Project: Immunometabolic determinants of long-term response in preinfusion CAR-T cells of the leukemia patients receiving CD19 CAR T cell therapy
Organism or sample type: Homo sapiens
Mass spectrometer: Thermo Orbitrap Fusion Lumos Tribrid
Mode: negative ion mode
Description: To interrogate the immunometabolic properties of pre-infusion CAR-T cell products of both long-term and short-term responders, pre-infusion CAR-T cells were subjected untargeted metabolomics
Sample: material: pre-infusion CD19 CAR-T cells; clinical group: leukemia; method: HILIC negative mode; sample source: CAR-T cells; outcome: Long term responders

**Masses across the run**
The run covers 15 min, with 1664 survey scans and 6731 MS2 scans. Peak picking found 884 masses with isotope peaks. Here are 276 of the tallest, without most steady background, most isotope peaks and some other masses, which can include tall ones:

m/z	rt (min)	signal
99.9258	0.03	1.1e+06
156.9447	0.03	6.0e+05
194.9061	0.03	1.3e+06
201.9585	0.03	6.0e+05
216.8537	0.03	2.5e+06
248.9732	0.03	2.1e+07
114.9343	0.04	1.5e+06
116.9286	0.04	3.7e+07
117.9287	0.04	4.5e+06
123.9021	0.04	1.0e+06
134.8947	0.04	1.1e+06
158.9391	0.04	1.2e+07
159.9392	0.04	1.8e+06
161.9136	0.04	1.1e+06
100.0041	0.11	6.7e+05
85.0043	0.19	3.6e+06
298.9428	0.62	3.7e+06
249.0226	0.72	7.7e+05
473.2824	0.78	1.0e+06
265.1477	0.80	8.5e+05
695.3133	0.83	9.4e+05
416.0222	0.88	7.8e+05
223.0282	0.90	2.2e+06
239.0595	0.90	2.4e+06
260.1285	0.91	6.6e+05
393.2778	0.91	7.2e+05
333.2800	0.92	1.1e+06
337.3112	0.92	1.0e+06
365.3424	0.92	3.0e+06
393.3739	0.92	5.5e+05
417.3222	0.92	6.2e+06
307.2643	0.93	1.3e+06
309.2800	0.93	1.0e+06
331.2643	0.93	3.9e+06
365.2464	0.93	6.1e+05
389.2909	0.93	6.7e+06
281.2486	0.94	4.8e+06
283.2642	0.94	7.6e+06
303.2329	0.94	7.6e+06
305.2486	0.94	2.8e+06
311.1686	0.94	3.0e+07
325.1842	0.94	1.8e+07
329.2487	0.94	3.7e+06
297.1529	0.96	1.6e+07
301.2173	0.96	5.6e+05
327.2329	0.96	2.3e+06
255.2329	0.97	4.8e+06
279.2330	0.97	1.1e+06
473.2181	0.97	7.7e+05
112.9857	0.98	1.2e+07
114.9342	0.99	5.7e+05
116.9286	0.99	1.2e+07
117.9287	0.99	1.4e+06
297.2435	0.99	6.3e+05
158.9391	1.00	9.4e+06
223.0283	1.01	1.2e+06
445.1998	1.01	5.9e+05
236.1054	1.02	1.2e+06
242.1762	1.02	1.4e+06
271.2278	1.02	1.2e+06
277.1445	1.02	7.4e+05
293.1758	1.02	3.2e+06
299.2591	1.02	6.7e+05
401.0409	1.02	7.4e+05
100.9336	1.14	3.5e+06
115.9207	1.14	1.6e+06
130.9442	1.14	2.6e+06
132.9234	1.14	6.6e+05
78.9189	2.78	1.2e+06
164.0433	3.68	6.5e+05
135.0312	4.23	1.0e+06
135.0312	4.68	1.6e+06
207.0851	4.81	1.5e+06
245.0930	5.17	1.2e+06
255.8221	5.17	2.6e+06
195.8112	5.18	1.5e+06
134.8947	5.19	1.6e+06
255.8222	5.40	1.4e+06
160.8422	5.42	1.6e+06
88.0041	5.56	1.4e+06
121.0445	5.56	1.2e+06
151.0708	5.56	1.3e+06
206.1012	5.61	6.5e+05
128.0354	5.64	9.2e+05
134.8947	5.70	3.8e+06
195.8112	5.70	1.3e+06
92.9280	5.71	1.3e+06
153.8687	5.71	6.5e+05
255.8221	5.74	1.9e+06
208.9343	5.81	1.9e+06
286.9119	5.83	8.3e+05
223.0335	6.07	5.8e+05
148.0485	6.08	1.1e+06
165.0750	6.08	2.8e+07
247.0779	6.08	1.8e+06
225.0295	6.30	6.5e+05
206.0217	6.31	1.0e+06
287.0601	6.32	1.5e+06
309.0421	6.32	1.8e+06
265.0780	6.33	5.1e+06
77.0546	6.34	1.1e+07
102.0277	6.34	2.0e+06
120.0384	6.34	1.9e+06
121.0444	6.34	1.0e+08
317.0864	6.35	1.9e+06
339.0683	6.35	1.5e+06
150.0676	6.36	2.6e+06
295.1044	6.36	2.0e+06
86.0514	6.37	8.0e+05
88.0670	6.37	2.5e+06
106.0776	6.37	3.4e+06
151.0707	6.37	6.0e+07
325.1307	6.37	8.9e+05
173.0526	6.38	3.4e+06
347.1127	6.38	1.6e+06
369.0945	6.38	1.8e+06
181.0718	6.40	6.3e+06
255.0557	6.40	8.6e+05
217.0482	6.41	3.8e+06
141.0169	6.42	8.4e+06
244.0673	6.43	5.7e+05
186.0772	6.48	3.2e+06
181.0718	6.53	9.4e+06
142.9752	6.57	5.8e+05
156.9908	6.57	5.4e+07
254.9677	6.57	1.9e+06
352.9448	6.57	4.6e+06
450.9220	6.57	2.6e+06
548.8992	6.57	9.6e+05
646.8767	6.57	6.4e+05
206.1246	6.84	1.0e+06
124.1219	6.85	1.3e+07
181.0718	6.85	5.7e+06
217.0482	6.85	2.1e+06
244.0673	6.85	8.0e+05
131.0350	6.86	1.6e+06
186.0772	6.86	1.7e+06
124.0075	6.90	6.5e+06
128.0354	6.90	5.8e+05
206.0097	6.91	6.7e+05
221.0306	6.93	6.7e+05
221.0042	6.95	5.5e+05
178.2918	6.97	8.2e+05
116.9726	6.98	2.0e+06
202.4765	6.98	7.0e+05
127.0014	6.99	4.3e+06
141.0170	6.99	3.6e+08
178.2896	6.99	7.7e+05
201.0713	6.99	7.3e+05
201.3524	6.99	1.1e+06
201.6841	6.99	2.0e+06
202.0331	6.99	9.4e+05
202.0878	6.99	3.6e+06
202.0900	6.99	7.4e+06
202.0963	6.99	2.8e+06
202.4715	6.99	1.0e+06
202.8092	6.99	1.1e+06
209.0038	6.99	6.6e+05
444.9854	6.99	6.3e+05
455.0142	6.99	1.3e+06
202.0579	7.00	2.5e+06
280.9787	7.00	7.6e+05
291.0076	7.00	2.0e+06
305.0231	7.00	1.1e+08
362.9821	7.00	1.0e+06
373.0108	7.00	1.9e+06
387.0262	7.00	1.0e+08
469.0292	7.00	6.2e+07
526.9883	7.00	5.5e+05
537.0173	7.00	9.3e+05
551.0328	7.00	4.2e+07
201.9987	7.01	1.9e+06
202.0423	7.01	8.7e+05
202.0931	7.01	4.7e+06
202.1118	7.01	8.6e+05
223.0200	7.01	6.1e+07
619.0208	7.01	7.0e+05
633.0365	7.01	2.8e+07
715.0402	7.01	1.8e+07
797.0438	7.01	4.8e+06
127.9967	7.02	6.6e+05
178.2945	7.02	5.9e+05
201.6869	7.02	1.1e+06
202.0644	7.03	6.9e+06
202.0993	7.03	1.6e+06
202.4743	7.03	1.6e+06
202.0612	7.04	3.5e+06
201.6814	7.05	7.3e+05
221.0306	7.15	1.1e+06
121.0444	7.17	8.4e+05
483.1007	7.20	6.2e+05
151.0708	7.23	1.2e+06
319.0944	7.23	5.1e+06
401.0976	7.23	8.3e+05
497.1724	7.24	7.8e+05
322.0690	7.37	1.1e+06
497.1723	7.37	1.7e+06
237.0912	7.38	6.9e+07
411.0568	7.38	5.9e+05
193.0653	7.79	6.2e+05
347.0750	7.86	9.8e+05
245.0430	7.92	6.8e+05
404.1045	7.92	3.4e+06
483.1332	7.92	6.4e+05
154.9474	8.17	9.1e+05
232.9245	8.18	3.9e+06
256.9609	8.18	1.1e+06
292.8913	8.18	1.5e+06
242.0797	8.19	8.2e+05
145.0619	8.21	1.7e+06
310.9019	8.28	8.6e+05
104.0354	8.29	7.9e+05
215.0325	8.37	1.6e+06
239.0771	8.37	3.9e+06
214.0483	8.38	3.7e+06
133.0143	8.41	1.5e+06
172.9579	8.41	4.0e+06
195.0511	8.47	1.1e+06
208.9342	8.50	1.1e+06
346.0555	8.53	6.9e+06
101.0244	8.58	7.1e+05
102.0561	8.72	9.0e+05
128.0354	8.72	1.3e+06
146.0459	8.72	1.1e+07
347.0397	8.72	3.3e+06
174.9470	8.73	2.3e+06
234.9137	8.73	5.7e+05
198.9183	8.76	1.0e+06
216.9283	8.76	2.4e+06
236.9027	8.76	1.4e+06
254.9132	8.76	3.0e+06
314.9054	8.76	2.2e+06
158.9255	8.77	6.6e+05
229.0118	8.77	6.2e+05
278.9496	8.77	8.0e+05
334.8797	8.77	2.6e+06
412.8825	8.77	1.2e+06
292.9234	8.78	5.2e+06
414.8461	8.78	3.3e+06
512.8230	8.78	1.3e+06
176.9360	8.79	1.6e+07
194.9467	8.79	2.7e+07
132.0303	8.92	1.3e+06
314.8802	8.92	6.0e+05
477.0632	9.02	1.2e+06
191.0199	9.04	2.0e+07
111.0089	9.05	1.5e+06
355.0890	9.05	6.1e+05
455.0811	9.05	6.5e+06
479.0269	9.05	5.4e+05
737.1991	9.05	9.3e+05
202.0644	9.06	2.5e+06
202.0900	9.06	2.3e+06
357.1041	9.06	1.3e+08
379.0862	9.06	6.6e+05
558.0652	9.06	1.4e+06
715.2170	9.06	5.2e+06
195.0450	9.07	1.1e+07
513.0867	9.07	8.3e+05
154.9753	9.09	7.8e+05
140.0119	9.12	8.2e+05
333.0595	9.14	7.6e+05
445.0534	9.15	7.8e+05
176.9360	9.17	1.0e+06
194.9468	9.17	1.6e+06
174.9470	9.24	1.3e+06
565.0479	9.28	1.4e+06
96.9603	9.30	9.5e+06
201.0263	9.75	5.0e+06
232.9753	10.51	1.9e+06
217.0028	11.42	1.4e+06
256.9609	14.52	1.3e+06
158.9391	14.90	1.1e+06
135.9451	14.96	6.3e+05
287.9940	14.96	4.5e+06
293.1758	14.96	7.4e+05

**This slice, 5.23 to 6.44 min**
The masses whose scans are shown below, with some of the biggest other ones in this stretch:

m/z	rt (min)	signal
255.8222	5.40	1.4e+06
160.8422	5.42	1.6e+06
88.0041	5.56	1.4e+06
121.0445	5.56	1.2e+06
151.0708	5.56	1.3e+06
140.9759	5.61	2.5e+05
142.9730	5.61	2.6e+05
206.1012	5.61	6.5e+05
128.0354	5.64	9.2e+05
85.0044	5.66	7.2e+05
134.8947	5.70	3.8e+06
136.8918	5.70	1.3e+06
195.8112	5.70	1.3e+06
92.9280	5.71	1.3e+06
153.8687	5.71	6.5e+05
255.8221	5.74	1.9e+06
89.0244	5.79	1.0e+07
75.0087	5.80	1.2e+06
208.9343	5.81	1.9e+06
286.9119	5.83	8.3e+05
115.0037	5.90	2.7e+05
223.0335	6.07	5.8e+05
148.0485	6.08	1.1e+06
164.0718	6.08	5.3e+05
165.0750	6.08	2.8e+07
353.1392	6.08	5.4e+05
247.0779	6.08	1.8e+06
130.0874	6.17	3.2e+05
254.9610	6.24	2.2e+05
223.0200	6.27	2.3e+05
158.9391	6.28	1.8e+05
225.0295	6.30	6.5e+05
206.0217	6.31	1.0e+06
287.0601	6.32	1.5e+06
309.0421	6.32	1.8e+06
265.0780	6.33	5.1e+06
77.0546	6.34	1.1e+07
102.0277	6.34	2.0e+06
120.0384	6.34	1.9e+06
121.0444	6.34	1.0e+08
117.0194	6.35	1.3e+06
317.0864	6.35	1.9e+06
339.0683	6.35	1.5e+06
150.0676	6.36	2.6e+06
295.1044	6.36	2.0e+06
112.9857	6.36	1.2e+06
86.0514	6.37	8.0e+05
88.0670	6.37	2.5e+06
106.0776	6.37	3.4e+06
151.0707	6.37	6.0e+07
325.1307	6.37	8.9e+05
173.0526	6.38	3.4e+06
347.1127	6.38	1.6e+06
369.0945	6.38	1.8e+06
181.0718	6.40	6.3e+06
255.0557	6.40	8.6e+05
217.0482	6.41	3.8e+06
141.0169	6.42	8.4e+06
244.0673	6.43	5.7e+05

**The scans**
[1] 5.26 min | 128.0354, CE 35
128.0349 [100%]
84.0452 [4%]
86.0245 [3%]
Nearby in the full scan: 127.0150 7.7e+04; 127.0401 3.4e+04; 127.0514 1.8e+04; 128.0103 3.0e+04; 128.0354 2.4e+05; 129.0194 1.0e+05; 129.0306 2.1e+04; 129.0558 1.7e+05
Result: Ion formula C5H6NO3-; adduct and structure open.
Peaks:
84.0452 = C4H6NO- (loss of CO2)
86.0245 = C3H4NO2- (loss of C2H2O)
128.0349 = C5H6NO3- precursor

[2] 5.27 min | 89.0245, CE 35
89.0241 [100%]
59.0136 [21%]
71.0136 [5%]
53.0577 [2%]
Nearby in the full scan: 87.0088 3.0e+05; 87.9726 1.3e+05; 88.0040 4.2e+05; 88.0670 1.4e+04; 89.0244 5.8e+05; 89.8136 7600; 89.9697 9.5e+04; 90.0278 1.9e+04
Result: C3H5O3-; most likely C3H6O3 as [M-H]-. No structure assigned.
Peaks:
59.0136 = C2H3O2- (loss of CH2O)
71.0136 = C3H3O2- (loss of H2O)
89.0241 = C3H5O3- precursor
Candidates for C3H6O3 [M-H]-, with the chance of each:
Dihydroxyacetone, O=C(CO)CO: 36%
2-methyloxirane-2,3-diol, CC1(O)OC1O: 9%
cyclopropane-1,1,2-triol, OC1CC1(O)O: 9%
Methoxyacetic acid, COCC(=O)O: 8%
not listed: 38%

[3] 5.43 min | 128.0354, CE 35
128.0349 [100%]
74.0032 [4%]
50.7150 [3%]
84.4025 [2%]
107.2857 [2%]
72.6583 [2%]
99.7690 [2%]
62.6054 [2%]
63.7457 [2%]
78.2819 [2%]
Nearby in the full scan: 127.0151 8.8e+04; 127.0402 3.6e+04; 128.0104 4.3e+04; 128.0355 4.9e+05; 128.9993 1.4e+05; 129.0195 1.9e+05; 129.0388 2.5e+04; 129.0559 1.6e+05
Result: Ion formula C5H6NO3-; adduct and structure open. A better scan would help confirm this.

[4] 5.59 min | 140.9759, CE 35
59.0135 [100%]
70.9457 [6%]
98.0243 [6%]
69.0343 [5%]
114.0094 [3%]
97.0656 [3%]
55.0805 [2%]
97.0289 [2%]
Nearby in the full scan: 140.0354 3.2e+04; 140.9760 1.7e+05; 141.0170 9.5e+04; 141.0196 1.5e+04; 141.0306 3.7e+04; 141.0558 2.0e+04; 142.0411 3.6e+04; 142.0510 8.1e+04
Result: No annotation. The spectrum may be mixed.

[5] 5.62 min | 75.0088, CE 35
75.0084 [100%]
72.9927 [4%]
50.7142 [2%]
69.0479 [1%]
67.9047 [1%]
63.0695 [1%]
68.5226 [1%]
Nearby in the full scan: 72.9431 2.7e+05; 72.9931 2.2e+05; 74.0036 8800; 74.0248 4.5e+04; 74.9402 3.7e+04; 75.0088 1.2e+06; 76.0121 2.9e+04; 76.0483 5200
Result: C2H3O3-; most likely C2H4O3 as [M-H]-. No structure assigned.

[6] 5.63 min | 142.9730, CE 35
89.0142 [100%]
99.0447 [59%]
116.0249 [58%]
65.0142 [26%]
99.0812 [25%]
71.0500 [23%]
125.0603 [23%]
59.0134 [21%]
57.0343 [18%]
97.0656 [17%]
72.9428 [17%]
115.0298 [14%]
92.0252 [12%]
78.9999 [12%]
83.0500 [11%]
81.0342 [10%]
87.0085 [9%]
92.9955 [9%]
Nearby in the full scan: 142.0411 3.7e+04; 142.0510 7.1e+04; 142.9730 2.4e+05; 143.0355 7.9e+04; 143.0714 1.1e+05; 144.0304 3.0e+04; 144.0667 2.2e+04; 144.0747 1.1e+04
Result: Low-mass fragments fit 59.0134 C2H3O2-.

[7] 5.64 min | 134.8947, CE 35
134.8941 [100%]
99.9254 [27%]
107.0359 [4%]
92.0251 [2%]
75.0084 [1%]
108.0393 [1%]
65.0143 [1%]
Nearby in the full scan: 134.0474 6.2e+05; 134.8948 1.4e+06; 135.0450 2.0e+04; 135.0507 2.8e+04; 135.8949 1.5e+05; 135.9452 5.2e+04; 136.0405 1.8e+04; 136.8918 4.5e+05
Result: Unknown.

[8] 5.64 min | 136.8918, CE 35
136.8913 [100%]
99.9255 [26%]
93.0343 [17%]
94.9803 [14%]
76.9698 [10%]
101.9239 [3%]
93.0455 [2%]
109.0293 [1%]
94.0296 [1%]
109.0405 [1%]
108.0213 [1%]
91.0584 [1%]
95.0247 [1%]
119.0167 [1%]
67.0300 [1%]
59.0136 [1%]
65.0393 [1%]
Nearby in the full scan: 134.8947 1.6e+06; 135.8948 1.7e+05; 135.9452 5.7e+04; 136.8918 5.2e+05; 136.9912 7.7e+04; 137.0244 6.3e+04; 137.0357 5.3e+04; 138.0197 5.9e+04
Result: Unknown.

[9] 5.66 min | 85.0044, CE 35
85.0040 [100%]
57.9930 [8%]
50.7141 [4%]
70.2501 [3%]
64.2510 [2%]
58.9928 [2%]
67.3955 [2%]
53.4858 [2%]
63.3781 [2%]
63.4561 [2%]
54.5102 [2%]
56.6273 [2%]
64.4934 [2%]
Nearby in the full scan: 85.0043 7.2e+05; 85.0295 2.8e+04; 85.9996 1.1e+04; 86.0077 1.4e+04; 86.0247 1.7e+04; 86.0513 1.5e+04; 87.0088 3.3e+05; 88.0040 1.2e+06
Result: C2HN2O2-; most likely C2H2N2O2 as [M-H]-. No structure assigned.

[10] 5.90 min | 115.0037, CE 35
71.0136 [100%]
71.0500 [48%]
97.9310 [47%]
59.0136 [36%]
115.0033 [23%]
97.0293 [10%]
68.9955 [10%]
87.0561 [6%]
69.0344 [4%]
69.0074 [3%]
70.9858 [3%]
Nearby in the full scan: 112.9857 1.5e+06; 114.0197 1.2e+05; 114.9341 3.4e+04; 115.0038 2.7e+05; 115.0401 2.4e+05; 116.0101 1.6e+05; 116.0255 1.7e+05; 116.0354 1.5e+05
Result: Ion formula C4H3O4-; adduct and structure open.
Peaks:
59.0136 = C2H3O2- (loss of C2O2)
71.0136 = C3H3O2- (loss of CO2)
115.0033 = C4H3O4- precursor

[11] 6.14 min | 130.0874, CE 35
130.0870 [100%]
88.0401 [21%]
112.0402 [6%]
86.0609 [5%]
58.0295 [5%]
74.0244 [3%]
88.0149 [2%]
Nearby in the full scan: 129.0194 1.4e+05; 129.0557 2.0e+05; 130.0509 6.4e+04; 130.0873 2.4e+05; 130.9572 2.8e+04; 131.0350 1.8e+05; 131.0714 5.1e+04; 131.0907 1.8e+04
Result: C6H12NO2-; most likely C6H13NO2 as [M-H]-. No structure assigned.
Peaks:
58.0295 = C2H4NO- (loss of C4H8O)
74.0244 = C2H4NO2- (loss of C4H8)
86.0609 = C4H8NO- (loss of C2H4O)
88.0401 = C3H6NO2- (loss of C3H6)
130.0870 = C6H12NO2- precursor

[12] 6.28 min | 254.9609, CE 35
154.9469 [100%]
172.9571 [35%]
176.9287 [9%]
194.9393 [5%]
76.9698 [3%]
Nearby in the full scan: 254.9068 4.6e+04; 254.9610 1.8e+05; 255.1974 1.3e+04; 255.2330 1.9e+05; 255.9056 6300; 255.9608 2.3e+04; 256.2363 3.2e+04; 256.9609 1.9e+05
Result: Likely inorganic or metal-containing ion. The spectrum may be mixed.

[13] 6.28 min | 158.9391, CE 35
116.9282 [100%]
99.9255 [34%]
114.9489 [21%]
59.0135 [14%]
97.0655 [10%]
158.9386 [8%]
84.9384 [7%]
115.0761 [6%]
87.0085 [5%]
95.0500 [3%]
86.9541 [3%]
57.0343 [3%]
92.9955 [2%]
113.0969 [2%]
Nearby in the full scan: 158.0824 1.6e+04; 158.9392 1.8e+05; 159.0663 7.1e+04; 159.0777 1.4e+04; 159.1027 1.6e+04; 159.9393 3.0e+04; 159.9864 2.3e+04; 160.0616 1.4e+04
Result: Likely inorganic or metal-containing ion.

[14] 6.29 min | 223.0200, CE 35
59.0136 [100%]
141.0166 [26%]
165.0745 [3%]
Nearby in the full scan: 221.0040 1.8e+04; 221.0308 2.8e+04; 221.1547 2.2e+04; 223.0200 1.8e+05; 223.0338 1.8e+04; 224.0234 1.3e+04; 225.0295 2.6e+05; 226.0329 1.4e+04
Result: Probably not a sample metabolite as such: salt cluster ion, C6H9O6Na2-.

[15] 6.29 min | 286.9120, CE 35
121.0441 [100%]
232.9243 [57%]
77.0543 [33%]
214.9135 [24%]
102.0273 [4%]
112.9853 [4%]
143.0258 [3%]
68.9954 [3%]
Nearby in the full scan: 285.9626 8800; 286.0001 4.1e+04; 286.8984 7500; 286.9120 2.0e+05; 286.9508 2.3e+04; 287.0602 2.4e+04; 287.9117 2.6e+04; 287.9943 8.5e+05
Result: Likely inorganic or metal-containing ion. A better scan would help confirm this.

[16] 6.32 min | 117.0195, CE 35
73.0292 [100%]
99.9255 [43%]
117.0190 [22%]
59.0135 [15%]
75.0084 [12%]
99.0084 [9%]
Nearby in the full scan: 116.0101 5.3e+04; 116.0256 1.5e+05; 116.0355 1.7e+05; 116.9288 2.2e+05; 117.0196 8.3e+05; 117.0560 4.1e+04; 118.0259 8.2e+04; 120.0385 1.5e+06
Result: [M-H]- of C4H6O4; best candidate, uncertain: Succinic acid, O=C(O)CCC(=O)O.
Peaks:
59.0135 = C2H3O2- (loss of C2H2O2)
73.0292 = C3H5O2- (loss of CO2)
75.0084 = C2H3O3- (loss of C2H2O)
99.0084 = C4H3O3- (loss of H2O)
117.0190 = C4H5O4- precursor
Candidates for C4H6O4 [M-H]-, with the chance of each:
Succinic acid, O=C(O)CCC(=O)O: 63%
not listed: 37%

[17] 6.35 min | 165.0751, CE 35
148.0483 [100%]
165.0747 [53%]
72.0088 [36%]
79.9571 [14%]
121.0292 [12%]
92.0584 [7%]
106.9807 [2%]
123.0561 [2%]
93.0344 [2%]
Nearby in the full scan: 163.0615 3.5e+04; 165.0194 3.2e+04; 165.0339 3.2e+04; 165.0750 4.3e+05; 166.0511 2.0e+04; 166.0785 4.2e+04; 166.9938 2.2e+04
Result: Losses from the precursor: NH3 to 148.0483.

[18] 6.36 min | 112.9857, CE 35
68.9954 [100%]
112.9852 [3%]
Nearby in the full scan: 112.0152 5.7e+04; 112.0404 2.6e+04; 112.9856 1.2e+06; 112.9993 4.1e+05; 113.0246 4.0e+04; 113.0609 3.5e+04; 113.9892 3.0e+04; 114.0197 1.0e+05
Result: Likely Trifluoroacetic acid, O=C(O)C(F)(F)F (C2HF3O2, [M-H]-). A better scan would help confirm this.
Peaks:
68.9954 = CF3- (loss of CO2)
112.9852 = C2F3O2- precursor
Candidates for C2HF3O2 [M-H]-, with the chance of each:
Trifluoroacetic acid, O=C(O)C(F)(F)F: 77%
not listed: 23%

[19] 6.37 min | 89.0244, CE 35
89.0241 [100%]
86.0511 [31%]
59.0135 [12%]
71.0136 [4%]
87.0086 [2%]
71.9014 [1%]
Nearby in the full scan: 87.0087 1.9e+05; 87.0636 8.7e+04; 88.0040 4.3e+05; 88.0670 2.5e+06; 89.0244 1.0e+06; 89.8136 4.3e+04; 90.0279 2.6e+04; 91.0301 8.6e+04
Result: Ion formula C3H5O3-; adduct and structure open. May be an in-source fragment.

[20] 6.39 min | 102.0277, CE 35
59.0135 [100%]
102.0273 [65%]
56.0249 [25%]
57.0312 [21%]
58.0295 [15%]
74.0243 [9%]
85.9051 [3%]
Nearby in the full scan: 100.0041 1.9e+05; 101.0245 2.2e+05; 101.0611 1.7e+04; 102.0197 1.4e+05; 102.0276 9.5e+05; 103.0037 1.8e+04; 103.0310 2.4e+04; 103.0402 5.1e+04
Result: Unassigned.

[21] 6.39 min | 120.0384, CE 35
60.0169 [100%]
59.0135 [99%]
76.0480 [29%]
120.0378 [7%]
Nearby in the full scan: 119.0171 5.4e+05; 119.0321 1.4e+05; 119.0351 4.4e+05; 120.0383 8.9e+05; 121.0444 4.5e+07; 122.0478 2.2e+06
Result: Losses from the precursor: CO2 to 76.0480, C2H4O2 to 60.0169.

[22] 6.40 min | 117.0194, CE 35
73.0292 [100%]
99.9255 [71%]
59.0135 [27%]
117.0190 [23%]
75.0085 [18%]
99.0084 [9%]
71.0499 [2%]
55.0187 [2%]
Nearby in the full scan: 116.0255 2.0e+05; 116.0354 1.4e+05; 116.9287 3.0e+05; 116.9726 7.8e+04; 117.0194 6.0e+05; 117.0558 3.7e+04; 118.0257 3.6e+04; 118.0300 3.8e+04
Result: [M-H]- of C4H6O4; best candidate, uncertain: Succinic acid, O=C(O)CCC(=O)O.
Peaks:
59.0135 = C2H3O2- (loss of C2H2O2)
73.0292 = C3H5O2- (loss of CO2)
75.0085 = C2H3O3- (loss of C2H2O)
99.0084 = C4H3O3- (loss of H2O)
117.0190 = C4H5O4- precursor
Candidates for C4H6O4 [M-H]-, with the chance of each:
Succinic acid, O=C(O)CCC(=O)O: 63%
not listed: 37%

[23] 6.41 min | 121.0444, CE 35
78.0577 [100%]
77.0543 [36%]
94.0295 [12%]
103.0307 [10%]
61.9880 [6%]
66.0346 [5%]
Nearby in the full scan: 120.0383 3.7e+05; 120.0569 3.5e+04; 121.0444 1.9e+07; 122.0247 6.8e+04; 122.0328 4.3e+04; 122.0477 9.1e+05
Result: Losses from the precursor: CO2 to 77.0543.

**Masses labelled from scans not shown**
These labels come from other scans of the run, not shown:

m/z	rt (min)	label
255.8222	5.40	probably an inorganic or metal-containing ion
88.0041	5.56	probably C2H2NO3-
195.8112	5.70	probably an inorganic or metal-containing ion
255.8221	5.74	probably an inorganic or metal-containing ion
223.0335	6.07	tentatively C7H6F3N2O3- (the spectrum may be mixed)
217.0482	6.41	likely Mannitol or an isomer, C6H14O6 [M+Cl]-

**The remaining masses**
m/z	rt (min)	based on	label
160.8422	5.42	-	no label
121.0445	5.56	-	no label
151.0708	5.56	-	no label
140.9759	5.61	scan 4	no label
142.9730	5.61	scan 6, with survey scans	probably an isotope peak of 140.9759
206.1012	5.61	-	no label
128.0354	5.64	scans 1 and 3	C5H6NO3-
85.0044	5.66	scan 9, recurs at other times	probably C2H2N2O2 [M-H]- (perhaps background, or a peak's tail)
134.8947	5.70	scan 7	no label
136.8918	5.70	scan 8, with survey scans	probably an isotope peak of 134.8947
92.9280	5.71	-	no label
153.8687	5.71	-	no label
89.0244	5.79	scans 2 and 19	probably C3H6O3 [M-H]-
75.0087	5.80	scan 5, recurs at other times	probably C2H4O3 [M-H]- (perhaps background, or a peak's tail)
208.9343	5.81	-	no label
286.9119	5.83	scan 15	probably an inorganic or metal-containing ion
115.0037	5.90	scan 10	C4H3O4-
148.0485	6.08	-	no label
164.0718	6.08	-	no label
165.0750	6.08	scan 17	no label
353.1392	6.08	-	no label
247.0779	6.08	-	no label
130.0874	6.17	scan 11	probably C6H13NO2 [M-H]-
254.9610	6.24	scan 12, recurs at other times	probably an inorganic or metal-containing ion (perhaps background, or a peak's tail)
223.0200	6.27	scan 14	probably a salt cluster ion
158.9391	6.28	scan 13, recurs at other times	probably an inorganic or metal-containing ion (perhaps background, or a peak's tail)
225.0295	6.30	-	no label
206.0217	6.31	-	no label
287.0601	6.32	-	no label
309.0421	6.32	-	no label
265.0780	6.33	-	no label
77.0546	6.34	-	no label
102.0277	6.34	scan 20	no label
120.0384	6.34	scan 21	no label
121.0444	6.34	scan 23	no label
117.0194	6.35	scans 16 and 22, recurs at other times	tentatively Succinic acid, C4H6O4 [M-H]- (perhaps background, or a peak's tail)
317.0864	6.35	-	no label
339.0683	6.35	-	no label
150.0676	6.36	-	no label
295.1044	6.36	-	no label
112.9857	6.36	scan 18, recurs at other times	likely Trifluoroacetic acid, C2HF3O2 [M-H]-, usually a lab contaminant (perhaps background, or a peak's tail)
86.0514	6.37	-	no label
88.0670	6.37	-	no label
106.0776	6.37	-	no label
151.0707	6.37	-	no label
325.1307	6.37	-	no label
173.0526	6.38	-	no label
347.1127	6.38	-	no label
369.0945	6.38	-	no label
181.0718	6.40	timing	probably [M-H]- of the molecule that gives 217.0482 (likely Mannitol or an isomer)
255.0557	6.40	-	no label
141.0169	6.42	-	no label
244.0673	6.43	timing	probably [M+NO3]- of the molecule that gives 217.0482 (likely Mannitol or an isomer)

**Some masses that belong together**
- At 6.41 min, 3 masses probably come from one molecule, likely Mannitol or an isomer (C6H14O6): 217.0482 [M+Cl]-, 181.0718 [M-H]- and 244.0673 [M+NO3]-.